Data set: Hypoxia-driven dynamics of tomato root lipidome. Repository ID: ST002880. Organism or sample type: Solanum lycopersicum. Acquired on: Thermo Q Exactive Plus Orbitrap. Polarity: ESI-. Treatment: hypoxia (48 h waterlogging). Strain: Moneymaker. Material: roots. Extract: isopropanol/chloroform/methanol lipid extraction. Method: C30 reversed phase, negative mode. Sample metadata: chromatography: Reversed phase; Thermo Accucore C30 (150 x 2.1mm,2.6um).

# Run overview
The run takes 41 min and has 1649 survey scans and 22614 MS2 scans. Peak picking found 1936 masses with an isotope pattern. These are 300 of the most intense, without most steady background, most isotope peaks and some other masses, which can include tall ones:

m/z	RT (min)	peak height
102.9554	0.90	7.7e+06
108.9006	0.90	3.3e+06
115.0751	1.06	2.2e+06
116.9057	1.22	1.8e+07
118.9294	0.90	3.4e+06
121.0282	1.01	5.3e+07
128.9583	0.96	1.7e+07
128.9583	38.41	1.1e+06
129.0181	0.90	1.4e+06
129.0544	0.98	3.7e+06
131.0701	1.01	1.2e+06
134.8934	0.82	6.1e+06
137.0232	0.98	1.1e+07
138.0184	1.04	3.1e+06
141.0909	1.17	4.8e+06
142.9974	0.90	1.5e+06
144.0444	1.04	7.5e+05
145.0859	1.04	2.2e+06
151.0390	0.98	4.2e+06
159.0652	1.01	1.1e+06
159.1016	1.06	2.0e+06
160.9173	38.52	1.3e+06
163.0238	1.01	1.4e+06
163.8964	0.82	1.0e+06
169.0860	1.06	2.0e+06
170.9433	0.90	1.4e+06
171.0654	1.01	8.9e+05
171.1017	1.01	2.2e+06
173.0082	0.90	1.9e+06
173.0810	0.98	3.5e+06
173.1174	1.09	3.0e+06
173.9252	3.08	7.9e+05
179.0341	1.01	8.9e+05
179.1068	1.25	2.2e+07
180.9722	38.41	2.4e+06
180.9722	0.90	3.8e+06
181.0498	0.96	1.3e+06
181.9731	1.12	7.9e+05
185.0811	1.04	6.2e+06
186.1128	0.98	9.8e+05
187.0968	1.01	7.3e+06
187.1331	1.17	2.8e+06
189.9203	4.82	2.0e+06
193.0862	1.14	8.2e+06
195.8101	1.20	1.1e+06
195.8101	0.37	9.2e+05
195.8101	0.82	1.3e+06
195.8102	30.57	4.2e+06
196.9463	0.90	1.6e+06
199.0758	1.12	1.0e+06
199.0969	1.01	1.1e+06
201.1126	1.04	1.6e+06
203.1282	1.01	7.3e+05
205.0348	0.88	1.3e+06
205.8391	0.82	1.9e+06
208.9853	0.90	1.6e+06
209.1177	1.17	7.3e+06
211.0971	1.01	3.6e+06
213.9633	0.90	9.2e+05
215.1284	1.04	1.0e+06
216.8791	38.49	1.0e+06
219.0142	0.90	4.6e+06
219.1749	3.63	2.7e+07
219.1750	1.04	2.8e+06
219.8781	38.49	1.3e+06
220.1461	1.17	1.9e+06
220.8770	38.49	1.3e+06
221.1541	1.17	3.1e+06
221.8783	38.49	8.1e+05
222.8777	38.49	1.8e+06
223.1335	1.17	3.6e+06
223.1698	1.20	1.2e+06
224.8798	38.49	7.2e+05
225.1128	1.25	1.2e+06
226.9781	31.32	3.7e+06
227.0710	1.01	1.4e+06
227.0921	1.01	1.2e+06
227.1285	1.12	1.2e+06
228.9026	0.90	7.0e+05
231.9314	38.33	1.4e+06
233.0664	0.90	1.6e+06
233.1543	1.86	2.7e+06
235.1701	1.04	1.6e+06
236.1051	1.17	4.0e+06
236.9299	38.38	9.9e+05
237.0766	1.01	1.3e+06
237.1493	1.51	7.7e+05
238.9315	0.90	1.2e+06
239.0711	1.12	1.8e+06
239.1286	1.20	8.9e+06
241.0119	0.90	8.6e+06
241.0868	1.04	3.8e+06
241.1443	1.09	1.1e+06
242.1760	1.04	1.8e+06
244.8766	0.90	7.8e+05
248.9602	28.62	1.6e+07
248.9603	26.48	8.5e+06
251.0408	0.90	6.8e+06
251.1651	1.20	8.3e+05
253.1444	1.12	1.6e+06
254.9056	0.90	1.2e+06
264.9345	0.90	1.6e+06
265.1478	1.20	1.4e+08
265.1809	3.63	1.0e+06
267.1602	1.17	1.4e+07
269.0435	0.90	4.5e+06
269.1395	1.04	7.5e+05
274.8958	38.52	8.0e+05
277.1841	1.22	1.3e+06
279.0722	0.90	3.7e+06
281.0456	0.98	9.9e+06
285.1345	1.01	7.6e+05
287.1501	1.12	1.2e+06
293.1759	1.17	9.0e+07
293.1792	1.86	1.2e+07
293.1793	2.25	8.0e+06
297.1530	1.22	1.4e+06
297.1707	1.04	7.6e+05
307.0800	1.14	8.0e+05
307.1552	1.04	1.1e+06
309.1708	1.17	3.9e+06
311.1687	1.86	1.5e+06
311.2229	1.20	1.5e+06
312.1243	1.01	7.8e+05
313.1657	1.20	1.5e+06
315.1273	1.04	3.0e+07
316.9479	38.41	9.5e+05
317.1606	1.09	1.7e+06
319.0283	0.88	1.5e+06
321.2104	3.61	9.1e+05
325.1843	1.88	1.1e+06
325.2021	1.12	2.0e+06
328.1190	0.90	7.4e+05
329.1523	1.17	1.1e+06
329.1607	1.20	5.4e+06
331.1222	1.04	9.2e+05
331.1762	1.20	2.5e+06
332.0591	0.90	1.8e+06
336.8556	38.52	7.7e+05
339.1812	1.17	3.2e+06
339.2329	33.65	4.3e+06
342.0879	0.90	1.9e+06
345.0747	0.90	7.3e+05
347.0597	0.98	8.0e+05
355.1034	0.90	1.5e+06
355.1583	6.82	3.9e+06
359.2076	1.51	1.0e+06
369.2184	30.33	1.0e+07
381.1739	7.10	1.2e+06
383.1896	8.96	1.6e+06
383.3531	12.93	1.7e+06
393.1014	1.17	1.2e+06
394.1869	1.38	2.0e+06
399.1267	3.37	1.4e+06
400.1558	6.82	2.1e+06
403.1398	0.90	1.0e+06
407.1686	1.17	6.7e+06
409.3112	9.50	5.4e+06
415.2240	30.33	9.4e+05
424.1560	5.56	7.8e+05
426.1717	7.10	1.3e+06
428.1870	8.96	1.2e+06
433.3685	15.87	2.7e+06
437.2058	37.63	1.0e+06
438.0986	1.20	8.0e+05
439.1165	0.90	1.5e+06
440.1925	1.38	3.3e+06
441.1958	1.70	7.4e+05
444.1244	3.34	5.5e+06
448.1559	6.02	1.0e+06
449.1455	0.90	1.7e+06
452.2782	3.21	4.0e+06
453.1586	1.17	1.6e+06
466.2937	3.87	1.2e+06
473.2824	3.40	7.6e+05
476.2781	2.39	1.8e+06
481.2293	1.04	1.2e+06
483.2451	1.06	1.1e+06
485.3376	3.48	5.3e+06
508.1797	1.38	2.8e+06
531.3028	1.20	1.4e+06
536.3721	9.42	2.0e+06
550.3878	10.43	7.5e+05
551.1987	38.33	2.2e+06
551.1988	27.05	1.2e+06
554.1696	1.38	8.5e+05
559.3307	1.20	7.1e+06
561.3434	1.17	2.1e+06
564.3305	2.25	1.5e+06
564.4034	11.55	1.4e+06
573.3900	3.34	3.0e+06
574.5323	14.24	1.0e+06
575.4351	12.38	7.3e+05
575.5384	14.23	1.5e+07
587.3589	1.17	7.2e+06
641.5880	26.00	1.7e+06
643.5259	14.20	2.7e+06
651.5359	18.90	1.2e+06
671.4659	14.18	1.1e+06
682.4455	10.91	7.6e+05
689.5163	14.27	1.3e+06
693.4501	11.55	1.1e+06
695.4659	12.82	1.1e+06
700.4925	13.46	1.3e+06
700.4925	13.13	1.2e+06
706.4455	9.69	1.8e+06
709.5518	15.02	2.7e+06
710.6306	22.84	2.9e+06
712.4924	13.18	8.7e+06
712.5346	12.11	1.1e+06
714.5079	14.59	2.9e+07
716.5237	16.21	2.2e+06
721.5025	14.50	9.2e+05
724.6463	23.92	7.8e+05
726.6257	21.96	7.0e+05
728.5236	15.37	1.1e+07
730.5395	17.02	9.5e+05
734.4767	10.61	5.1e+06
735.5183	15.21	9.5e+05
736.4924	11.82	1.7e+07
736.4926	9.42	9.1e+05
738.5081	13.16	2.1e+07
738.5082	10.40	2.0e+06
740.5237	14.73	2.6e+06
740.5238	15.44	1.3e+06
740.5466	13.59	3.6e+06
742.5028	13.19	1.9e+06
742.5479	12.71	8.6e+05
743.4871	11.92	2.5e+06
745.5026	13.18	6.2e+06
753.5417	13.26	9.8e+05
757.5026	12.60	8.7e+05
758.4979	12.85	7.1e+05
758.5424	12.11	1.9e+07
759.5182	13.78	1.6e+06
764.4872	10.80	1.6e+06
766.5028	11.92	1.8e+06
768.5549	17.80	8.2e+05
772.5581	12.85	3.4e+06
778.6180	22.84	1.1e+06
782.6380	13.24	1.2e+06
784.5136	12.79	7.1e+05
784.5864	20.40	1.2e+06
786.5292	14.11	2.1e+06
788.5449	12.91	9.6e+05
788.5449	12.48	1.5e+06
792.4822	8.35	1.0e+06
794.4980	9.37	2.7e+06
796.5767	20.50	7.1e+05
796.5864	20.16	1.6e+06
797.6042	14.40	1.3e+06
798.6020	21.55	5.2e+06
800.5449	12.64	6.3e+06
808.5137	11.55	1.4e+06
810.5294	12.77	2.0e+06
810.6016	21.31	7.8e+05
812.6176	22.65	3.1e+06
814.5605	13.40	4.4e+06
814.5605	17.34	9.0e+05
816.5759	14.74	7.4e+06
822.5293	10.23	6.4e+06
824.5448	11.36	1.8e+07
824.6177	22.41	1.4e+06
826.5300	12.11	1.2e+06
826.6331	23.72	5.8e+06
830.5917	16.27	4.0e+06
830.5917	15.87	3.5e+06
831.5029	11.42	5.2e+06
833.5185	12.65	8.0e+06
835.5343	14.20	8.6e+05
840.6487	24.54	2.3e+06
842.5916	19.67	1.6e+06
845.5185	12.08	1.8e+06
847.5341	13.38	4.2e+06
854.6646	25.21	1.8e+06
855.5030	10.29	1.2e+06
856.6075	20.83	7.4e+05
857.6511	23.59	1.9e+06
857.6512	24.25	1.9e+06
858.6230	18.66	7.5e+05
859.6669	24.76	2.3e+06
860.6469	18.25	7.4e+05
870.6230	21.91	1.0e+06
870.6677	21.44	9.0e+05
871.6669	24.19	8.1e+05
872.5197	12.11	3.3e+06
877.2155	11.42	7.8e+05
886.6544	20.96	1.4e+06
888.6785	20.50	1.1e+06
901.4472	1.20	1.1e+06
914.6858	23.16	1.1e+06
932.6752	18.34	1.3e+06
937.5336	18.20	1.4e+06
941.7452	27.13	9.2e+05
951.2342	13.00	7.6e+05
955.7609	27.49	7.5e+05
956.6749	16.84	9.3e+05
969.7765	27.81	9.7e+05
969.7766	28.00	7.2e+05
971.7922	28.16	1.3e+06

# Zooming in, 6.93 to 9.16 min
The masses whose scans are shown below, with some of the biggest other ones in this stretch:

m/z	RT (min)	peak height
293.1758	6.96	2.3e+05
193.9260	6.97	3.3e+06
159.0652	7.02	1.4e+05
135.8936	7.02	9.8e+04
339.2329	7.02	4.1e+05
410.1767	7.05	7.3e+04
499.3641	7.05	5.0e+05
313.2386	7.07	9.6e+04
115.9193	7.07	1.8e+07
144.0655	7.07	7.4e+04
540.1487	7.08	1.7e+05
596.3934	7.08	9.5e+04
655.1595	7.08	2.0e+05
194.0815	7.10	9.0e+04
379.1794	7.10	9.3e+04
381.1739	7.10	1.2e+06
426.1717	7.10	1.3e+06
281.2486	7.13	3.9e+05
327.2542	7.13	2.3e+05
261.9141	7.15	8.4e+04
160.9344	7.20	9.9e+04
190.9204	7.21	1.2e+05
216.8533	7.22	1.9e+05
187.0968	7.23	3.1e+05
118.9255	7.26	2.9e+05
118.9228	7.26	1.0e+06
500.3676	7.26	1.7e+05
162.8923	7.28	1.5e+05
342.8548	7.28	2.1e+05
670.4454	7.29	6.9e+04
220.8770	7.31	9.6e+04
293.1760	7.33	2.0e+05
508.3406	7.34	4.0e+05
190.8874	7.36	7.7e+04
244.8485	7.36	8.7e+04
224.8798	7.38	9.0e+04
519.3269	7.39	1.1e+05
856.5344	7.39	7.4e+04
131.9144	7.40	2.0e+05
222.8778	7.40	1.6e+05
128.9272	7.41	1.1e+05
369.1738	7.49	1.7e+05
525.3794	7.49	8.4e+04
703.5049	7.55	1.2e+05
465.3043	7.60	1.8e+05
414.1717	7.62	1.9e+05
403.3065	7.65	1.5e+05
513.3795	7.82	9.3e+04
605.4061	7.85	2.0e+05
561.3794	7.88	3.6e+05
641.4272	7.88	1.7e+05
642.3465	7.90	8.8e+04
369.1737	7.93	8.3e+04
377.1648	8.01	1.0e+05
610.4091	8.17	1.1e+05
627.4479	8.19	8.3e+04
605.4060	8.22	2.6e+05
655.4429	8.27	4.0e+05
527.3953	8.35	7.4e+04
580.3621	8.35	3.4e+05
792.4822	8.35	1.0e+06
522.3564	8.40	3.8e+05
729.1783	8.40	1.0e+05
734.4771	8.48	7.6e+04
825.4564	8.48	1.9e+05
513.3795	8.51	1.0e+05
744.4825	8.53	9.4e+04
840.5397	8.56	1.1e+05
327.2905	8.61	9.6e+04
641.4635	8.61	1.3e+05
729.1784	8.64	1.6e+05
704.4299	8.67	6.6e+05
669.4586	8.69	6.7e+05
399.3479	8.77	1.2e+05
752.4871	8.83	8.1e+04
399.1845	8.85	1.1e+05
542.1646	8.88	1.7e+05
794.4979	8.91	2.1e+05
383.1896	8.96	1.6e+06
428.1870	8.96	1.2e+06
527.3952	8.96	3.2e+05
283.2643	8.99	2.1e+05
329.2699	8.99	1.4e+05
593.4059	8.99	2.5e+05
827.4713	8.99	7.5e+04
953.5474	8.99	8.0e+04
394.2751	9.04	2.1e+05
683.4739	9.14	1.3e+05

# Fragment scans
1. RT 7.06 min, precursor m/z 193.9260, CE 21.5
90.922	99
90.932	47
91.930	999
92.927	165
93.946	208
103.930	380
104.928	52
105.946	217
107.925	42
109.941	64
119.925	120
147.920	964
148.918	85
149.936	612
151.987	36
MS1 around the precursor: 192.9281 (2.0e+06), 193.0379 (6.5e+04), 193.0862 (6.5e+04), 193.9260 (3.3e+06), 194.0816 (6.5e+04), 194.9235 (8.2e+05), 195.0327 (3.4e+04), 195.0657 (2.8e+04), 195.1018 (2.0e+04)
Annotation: Likely inorganic or metal-containing ion.

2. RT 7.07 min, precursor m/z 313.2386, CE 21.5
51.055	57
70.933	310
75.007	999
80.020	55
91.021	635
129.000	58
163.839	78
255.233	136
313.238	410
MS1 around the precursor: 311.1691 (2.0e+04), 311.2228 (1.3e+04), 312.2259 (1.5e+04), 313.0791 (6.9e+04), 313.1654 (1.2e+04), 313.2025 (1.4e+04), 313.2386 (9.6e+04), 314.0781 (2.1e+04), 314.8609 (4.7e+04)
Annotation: Composition C18H33O4-; not identified further. A better scan would help confirm this. Much of the strong signal is not assigned to this ion.

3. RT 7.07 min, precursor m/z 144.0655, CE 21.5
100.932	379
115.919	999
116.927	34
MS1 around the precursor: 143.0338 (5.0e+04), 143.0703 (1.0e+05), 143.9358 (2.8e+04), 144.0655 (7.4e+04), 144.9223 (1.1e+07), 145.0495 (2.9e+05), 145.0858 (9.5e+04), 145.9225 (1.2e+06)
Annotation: Likely inorganic or metal-containing ion.

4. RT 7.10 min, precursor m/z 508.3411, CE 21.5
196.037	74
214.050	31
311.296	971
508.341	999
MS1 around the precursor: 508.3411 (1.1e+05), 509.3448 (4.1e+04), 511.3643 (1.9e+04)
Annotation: Fragments are those of a lysophosphatidylethanolamine. Mass fits LPE 20:0, C25H52NO7P, as [M-H]-.
Peaks:
  196.037 C5H11NO5P-
  311.296 C20H39O2-
  508.341 precursor

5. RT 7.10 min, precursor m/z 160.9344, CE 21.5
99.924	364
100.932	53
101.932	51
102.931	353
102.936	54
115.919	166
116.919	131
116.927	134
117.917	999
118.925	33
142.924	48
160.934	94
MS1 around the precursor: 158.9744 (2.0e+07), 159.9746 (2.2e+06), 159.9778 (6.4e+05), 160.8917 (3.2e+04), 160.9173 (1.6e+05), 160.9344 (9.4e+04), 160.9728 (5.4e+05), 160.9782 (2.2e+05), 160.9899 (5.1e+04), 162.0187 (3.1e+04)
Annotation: Likely inorganic or metal-containing ion. The spectrum may be mixed.

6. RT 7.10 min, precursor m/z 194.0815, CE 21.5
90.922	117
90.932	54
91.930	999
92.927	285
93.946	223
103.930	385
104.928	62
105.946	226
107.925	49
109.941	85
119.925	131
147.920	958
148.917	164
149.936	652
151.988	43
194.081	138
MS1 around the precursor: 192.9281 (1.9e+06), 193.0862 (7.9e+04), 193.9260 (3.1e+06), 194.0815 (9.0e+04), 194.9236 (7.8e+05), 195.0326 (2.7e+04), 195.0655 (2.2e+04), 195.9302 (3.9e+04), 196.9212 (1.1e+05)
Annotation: Likely inorganic or metal-containing ion. The spectrum may be mixed.

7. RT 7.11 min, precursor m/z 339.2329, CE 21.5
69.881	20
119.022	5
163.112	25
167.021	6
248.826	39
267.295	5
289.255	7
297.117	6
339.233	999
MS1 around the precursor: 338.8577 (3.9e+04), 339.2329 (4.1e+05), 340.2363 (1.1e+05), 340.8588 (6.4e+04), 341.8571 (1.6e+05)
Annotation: Composition C23H31O2-; not identified further. A better scan would help confirm this.

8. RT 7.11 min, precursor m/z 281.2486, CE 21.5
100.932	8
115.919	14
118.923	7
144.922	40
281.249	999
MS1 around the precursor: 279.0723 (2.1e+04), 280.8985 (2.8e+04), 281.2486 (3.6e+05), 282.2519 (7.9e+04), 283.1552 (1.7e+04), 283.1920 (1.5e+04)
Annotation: Ion formula probably C18H33O2-.

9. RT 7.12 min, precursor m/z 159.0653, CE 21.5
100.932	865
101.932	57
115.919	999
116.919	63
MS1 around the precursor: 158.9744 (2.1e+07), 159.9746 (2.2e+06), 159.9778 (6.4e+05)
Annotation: Likely inorganic or metal-containing ion. The spectrum may be mixed.

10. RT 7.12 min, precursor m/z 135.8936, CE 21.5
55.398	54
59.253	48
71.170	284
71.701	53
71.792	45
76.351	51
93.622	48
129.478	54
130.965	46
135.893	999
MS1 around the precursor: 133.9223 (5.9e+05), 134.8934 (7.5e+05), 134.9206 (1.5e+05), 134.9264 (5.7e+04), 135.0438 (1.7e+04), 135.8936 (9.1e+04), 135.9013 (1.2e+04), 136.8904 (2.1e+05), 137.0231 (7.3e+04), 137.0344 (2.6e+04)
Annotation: Likely inorganic or metal-containing ion. A better scan would help confirm this.

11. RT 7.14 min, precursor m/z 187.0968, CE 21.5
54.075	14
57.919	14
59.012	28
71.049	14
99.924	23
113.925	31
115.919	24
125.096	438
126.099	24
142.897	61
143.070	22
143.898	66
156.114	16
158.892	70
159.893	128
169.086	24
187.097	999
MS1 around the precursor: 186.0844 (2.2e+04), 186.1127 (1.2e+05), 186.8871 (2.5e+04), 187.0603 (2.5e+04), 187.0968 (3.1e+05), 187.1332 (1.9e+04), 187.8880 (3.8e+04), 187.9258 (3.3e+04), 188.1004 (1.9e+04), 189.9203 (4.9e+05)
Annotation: Likely inorganic or metal-containing ion. A better scan would help confirm this.

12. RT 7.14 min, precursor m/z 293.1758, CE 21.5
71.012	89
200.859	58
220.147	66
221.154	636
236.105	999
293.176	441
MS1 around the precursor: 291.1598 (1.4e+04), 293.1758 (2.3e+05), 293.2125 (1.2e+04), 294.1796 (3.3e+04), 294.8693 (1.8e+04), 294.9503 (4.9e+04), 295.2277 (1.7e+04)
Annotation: Composition C17H25O4-; not identified further.
Peaks:
  221.154 C14H21O2- loss of C3H4O2
  236.105 C13H16O4-•
  293.176 precursor

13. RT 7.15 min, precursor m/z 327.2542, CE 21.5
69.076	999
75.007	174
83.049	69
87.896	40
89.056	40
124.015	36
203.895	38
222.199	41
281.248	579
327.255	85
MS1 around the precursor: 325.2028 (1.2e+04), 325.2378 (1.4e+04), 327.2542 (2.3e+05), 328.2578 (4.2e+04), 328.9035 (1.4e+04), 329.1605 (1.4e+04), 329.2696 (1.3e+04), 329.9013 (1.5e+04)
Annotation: Composition C19H35O4-; not identified further. Much of the strong signal is not assigned to this ion.

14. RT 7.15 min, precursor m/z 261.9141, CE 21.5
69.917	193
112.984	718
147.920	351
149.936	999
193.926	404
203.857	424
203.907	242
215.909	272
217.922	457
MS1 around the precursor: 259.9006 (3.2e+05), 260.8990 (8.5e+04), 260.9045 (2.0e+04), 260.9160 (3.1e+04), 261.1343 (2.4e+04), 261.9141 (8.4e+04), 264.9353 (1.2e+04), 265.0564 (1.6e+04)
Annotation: Likely inorganic or metal-containing ion.

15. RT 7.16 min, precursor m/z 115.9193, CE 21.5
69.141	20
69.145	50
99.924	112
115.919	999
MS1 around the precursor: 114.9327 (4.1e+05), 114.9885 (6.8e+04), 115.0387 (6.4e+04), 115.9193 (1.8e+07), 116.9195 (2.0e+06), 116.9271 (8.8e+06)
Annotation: Likely inorganic or metal-containing ion. A better scan would help confirm this.

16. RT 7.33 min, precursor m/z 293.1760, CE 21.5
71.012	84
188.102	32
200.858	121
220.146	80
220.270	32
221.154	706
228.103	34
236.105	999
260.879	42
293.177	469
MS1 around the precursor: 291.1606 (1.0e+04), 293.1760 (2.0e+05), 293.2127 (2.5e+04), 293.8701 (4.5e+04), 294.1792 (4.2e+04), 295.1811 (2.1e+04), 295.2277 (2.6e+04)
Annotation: Likely formula C17H26O4 ([M-H]-, ion C17H25O4-).
Chance of each structure for C17H26O4 [M-H]-:
  0.37 CC(C)(C)C1=CC(O)(CCC(=O)O)C=C(C(C)(C)C)C1=O
  0.04 CCOC(=O)C1=CC(O)(C(C)(C)C)C(=O)C(C(C)(C)C)=C1
  0.04 (3,5-ditert-butyl-4-hydroxyphenyl) 3-hydroxypropanoate, CC(C)(C)c1cc(OC(=O)CCO)cc(C(C)(C)C)c1O
  0.55 other
Peaks:
  221.154 C14H21O2- loss of C3H4O2
  236.105 C13H16O4-•
  293.177 precursor

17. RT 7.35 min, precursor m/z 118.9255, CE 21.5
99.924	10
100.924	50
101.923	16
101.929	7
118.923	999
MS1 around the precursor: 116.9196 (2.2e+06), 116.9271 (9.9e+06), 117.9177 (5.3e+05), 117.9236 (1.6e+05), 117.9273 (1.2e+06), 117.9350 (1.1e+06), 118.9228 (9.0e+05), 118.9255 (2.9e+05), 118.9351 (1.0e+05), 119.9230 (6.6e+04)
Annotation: Likely inorganic or metal-containing ion.

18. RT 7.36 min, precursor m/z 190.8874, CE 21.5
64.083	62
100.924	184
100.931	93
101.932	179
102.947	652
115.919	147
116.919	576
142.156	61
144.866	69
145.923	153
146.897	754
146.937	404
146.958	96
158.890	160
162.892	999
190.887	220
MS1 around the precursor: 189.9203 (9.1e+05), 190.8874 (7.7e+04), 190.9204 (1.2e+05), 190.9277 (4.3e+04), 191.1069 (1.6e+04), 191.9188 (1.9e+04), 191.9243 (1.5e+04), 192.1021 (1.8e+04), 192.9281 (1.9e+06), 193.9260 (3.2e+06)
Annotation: Likely inorganic or metal-containing ion. The spectrum may be mixed.

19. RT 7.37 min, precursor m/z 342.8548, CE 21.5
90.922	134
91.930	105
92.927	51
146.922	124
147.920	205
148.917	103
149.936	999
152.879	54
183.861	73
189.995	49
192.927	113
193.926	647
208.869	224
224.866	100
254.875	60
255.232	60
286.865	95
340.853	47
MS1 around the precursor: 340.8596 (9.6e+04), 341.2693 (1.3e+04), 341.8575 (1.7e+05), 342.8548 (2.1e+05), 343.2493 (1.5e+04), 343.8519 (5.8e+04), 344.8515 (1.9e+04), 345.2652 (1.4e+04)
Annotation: Likely inorganic or metal-containing ion.

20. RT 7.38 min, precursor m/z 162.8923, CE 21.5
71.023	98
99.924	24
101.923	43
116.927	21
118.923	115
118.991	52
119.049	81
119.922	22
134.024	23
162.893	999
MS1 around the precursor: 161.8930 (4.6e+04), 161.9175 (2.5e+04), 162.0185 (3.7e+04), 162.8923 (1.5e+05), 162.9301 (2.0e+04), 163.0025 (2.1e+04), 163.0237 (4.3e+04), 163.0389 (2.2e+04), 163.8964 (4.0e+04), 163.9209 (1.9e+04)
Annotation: Likely inorganic or metal-containing ion. A better scan would help confirm this.

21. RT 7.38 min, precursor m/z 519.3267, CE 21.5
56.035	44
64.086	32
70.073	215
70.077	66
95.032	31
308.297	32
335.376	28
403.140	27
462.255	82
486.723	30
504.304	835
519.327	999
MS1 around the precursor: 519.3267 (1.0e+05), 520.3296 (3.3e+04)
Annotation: Formula candidates: C37H43O2- 0.32.

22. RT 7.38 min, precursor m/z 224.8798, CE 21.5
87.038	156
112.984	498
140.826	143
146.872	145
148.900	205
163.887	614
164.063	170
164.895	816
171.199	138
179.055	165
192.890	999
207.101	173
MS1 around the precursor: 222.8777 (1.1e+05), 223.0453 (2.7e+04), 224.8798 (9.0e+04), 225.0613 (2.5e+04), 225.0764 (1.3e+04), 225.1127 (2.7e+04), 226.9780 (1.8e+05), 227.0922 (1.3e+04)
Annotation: Likely inorganic or metal-containing ion.

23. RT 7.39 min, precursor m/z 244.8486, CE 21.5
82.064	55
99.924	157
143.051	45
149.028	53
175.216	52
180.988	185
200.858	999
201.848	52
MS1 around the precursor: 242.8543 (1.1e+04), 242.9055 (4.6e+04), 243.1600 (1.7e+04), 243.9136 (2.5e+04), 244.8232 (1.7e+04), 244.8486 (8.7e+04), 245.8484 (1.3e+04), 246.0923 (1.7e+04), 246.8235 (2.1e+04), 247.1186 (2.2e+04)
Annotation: Likely inorganic or metal-containing ion. A better scan would help confirm this.

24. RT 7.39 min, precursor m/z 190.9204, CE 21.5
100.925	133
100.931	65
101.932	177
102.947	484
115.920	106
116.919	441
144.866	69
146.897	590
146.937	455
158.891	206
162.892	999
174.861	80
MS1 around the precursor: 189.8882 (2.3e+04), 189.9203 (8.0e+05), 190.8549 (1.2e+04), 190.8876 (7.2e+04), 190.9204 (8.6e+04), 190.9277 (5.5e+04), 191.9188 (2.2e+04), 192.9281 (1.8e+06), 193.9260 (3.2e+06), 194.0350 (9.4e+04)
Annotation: Likely inorganic or metal-containing ion. The spectrum may be mixed.

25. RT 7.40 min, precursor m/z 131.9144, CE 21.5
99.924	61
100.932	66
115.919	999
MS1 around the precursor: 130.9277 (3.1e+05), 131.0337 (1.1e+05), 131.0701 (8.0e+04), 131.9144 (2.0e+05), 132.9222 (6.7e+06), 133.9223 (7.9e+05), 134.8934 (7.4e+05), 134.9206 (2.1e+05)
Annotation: Likely inorganic or metal-containing ion. A better scan would help confirm this.

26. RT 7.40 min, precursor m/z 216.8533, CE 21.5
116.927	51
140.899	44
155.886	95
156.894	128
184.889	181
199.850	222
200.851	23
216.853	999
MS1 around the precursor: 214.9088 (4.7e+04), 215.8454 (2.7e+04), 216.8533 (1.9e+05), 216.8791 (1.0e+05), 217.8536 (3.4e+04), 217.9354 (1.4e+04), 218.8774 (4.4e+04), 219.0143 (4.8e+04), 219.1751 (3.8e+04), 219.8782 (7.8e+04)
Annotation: Likely inorganic or metal-containing ion.

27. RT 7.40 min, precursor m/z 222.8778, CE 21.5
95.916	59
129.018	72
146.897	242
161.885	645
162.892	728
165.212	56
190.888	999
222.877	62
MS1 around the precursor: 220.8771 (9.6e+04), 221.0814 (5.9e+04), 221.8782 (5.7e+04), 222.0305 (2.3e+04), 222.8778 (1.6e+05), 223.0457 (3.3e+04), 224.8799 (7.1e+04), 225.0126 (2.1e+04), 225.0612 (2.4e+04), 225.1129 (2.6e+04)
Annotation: Likely inorganic or metal-containing ion.

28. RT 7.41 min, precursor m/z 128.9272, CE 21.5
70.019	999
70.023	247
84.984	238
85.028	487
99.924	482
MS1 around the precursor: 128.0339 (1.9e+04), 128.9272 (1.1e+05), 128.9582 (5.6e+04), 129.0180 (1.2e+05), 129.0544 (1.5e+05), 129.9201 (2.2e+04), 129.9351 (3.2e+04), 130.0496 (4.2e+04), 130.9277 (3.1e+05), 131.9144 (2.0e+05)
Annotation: Likely inorganic or metal-containing ion. A better scan would help confirm this. The spectrum may be mixed.

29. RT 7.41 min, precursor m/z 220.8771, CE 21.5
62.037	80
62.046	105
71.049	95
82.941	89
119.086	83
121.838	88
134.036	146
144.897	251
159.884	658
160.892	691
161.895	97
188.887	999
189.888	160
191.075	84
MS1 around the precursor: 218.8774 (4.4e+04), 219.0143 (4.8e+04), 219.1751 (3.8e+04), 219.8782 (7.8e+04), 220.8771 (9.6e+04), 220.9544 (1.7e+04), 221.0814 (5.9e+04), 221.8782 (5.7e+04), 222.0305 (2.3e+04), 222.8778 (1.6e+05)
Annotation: Likely inorganic or metal-containing ion.

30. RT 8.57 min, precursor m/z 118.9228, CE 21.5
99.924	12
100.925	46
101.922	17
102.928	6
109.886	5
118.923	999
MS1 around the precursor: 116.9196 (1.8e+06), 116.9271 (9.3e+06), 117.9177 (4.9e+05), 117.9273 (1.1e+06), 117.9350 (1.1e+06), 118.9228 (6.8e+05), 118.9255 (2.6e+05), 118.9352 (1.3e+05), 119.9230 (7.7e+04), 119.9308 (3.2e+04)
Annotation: Likely inorganic or metal-containing ion.

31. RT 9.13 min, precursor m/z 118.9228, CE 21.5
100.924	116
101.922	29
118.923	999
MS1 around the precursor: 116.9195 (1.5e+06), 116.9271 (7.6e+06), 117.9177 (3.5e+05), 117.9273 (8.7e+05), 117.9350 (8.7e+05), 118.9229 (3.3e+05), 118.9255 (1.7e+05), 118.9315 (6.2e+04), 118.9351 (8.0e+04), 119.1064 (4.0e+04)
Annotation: Likely inorganic or metal-containing ion. A better scan would help confirm this. The spectrum may be mixed.

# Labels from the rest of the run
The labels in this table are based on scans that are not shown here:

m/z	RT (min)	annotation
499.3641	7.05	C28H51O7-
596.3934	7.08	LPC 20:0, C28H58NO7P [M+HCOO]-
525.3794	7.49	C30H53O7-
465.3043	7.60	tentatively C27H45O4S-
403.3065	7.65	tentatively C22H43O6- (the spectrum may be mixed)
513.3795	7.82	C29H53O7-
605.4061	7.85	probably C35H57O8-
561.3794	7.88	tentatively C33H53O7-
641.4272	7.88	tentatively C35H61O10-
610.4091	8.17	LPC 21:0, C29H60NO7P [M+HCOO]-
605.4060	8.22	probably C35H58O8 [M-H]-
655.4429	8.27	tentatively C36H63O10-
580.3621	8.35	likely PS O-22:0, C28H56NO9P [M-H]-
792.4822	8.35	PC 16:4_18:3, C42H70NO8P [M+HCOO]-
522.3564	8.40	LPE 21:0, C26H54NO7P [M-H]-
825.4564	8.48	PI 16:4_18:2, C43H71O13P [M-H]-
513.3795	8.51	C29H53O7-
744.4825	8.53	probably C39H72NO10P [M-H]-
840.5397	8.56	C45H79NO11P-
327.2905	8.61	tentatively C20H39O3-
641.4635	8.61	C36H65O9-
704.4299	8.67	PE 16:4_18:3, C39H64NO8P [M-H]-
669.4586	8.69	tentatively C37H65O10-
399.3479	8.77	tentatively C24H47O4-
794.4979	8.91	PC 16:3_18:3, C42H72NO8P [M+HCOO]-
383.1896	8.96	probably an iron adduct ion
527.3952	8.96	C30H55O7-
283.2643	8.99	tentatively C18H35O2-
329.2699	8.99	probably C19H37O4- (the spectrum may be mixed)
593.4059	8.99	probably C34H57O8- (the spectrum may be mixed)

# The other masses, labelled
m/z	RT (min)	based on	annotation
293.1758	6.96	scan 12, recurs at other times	C17H25O4- (perhaps background, or a peak's tail)
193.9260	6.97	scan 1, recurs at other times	probably an inorganic or metal-containing ion (perhaps background, or a peak's tail)
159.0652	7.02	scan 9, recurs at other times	probably an inorganic or metal-containing ion (perhaps background, or a peak's tail)
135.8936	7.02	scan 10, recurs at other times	probably an inorganic or metal-containing ion (perhaps background, or a peak's tail)
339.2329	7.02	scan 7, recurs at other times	probably C23H31O2- (perhaps background, or a peak's tail)
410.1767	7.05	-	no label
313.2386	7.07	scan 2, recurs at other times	probably C18H33O4- (the spectrum may be mixed) (perhaps background, or a peak's tail)
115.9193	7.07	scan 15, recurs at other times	probably an inorganic or metal-containing ion (perhaps background, or a peak's tail)
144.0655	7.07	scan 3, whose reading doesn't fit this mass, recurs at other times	no label (perhaps background, or a peak's tail)
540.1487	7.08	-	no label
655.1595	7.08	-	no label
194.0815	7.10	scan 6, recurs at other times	probably an inorganic or metal-containing ion (perhaps background, or a peak's tail)
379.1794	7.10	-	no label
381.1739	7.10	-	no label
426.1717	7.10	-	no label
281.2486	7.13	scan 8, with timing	C18H33O2-, probably an in-source fragment of the molecule that gives 327.2542 (C19H35O4-)
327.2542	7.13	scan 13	probably C19H35O4- (the spectrum may be mixed)
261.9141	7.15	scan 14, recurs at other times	probably an inorganic or metal-containing ion (perhaps background, or a peak's tail)
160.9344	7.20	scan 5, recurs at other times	probably an inorganic or metal-containing ion (perhaps background, or a peak's tail)
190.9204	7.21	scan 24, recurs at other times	probably an inorganic or metal-containing ion (perhaps background, or a peak's tail)
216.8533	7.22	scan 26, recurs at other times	probably an inorganic or metal-containing ion (perhaps background, or a peak's tail)
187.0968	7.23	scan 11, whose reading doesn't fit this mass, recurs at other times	no label (perhaps background, or a peak's tail)
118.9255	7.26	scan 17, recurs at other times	probably an inorganic or metal-containing ion (perhaps background, or a peak's tail)
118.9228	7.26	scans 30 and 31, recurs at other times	probably an inorganic or metal-containing ion (perhaps background, or a peak's tail)
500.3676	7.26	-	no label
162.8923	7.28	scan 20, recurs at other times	probably an inorganic or metal-containing ion (perhaps background, or a peak's tail)
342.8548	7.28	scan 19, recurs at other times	probably an inorganic or metal-containing ion (perhaps background, or a peak's tail)
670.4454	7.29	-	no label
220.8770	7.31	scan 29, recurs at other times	probably an inorganic or metal-containing ion (perhaps background, or a peak's tail)
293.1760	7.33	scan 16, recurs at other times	probably C17H26O4 [M-H]- (perhaps background, or a peak's tail)
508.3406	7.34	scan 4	LPE 20:0, C25H52NO7P [M-H]-
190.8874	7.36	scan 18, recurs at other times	probably an inorganic or metal-containing ion (perhaps background, or a peak's tail)
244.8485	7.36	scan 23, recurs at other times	probably an inorganic or metal-containing ion (perhaps background, or a peak's tail)
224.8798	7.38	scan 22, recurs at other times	probably an inorganic or metal-containing ion (perhaps background, or a peak's tail)
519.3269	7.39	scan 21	no label
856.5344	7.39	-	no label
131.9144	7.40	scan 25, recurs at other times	probably an inorganic or metal-containing ion (perhaps background, or a peak's tail)
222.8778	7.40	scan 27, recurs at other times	probably an inorganic or metal-containing ion (perhaps background, or a peak's tail)
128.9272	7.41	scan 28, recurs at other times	probably an inorganic or metal-containing ion (perhaps background, or a peak's tail)
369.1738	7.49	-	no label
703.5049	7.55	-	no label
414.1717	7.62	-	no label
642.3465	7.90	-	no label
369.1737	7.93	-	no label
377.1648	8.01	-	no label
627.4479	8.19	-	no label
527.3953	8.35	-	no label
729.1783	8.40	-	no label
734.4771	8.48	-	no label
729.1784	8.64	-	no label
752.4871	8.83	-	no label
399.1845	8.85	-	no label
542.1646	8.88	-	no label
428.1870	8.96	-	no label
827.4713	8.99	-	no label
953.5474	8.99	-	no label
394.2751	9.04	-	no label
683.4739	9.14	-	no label